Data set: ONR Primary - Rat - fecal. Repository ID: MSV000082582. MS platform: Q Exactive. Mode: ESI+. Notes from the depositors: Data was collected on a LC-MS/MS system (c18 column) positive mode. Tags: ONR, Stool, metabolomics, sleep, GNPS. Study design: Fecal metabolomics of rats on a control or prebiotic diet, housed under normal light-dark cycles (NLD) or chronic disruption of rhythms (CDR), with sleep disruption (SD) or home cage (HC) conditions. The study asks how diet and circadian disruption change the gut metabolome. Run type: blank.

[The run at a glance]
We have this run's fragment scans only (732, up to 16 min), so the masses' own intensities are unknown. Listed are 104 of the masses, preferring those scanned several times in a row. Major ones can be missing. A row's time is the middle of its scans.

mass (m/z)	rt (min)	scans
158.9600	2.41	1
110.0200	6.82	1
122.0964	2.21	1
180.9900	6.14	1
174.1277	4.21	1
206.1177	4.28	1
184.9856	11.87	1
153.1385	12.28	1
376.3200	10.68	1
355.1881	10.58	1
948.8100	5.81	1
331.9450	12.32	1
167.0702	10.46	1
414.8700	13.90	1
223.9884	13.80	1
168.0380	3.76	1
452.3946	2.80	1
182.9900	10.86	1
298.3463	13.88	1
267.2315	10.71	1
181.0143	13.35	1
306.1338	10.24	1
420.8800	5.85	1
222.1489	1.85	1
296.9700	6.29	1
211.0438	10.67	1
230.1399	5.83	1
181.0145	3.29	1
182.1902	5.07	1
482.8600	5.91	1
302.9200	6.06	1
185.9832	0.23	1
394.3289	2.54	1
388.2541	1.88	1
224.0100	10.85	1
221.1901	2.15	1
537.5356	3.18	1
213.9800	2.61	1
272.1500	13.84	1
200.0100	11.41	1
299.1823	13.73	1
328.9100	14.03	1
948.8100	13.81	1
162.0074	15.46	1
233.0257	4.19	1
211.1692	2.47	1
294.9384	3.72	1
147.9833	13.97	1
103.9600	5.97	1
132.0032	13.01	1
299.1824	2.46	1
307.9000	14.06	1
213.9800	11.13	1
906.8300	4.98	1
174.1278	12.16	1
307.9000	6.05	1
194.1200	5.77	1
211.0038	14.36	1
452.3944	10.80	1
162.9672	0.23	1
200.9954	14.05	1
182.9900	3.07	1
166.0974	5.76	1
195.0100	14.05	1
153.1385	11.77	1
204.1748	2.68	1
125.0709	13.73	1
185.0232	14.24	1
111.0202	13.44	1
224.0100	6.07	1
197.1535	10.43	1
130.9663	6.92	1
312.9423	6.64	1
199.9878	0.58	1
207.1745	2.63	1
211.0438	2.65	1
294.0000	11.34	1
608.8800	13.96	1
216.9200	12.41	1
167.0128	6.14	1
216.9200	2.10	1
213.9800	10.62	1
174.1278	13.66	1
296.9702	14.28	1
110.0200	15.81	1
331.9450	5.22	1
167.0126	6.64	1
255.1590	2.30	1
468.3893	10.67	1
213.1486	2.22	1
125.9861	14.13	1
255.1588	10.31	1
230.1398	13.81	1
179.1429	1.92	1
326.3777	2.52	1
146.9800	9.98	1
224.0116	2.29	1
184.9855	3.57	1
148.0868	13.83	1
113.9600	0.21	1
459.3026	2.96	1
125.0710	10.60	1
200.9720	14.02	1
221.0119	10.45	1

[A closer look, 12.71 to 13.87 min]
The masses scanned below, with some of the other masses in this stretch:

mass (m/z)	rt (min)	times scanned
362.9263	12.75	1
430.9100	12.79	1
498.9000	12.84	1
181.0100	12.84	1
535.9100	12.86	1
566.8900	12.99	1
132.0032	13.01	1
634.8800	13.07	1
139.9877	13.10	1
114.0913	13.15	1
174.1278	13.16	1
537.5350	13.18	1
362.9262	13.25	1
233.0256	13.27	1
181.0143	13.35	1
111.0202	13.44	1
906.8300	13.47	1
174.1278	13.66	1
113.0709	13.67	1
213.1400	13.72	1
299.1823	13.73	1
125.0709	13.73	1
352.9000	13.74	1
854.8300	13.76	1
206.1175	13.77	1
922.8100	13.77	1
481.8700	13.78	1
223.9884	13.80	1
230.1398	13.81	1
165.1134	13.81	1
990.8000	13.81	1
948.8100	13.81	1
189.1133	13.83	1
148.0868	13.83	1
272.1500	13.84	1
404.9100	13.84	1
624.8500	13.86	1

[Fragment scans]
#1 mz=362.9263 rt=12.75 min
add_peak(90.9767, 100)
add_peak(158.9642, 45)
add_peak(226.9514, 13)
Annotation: Reads as salt cluster ion.

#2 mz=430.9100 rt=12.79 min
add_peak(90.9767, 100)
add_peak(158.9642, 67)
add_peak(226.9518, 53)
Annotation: Reads as salt cluster ion.

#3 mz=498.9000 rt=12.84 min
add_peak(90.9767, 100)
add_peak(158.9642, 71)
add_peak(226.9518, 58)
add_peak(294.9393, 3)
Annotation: Reads as salt cluster ion.

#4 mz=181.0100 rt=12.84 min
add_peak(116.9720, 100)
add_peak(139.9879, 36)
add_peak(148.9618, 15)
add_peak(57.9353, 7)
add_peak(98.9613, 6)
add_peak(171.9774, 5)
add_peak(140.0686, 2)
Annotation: Reads as inorganic or metal-containing ion.

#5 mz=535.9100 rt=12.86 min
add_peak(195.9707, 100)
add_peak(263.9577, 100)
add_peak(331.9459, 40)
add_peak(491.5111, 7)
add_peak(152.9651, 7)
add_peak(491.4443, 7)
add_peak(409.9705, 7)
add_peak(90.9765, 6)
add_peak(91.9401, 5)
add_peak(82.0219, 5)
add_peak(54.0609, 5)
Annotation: Reads as inorganic or metal-containing ion.

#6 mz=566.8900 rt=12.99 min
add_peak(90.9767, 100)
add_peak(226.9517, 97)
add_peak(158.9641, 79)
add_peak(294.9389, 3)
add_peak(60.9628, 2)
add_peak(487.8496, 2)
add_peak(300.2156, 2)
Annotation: Reads as salt cluster ion.

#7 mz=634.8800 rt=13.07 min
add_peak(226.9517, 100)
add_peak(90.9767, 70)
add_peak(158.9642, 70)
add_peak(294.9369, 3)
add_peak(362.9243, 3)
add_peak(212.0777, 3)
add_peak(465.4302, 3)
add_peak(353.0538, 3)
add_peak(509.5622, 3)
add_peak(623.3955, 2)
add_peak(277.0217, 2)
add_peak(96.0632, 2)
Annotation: Reads as salt cluster ion.

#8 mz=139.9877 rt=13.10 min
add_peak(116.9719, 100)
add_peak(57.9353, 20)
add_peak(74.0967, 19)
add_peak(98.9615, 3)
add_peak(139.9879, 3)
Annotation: Reads as inorganic or metal-containing ion.

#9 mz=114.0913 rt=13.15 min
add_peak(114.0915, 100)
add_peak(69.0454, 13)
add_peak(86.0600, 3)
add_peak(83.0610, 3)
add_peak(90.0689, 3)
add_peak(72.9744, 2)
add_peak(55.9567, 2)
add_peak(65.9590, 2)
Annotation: Losses from the precursor: C2H4 to 86.0600. Ion C6H12NO+, likely [M+H]+ of C6H11NO; structure open.

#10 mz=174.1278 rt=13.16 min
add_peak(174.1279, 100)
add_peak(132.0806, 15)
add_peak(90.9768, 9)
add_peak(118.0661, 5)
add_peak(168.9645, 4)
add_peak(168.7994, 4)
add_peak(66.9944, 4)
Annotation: Losses from the precursor: C3H6 to 132.0806, C4H8 to 118.0661. The ion is C12H16N+. This scan alone may not settle the call.

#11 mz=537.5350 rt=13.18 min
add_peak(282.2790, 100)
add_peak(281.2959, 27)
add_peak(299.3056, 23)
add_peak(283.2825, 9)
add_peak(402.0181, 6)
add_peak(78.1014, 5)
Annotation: [M+H]+ of C34H68N2O2; a weak lead is N-[2-(hexadecanoylamino)ethyl]hexadecanamide, CCCCCCCCCCCCCCCC(=O)NCCNC(=O)CCCCCCCCCCCCCCC or something close to it.
Possible structures for C34H68N2O2 [M+H]+ (probability):
  0.40 N-[2-(hexadecanoylamino)ethyl]hexadecanamide, CCCCCCCCCCCCCCCC(=O)NCCNC(=O)CCCCCCCCCCCCCCC
  0.60 something else

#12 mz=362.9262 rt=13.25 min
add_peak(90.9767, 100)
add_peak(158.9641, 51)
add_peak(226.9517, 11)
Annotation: Reads as salt cluster ion.

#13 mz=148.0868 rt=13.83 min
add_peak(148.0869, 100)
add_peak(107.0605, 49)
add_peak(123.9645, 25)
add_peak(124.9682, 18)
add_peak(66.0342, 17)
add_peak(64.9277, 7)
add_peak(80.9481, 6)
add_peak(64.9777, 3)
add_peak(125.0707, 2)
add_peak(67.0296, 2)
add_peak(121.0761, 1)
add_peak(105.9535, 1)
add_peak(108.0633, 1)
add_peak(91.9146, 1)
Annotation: Peaks explained: 107.0605 C6H7N2+, 67.0296 C3H3N2+, 66.0342 C4H4N+. The ion is C8H10N3+.

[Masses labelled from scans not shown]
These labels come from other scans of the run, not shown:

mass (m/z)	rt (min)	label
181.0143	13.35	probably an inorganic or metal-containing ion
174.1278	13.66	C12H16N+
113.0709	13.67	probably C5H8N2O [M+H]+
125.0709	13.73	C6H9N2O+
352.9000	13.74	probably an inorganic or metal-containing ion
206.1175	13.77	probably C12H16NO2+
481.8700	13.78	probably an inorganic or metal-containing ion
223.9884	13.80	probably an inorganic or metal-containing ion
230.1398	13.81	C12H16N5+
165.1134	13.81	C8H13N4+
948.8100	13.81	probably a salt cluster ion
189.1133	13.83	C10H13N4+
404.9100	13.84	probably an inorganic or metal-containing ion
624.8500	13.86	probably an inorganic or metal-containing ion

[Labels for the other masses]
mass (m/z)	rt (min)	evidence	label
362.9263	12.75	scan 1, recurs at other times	probably a salt cluster ion (perhaps background, or a peak's tail)
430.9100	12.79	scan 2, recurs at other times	probably a salt cluster ion (perhaps background, or a peak's tail)
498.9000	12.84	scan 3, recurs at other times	probably a salt cluster ion (perhaps background, or a peak's tail)
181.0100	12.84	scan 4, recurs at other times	probably an inorganic or metal-containing ion (perhaps background, or a peak's tail)
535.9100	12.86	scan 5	probably an inorganic or metal-containing ion
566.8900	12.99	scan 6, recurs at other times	probably a salt cluster ion (perhaps background, or a peak's tail)
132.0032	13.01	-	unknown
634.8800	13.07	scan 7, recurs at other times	probably a salt cluster ion (perhaps background, or a peak's tail)
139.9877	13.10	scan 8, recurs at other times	probably an inorganic or metal-containing ion (perhaps background, or a peak's tail)
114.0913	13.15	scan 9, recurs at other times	probably C6H11NO [M+H]+ (perhaps background, or a peak's tail)
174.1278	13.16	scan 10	probably C12H16N+
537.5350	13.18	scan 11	tentatively N-[2-(hexadecanoylamino)ethyl]hexadecanamide or an isomer, C34H68N2O2 [M+H]+, usually a lab contaminant
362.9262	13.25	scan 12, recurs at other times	probably a salt cluster ion (perhaps background, or a peak's tail)
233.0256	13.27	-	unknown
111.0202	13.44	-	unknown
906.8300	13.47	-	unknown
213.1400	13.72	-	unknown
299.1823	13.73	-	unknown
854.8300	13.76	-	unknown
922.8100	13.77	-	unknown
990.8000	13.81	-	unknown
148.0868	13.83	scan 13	C8H10N3+
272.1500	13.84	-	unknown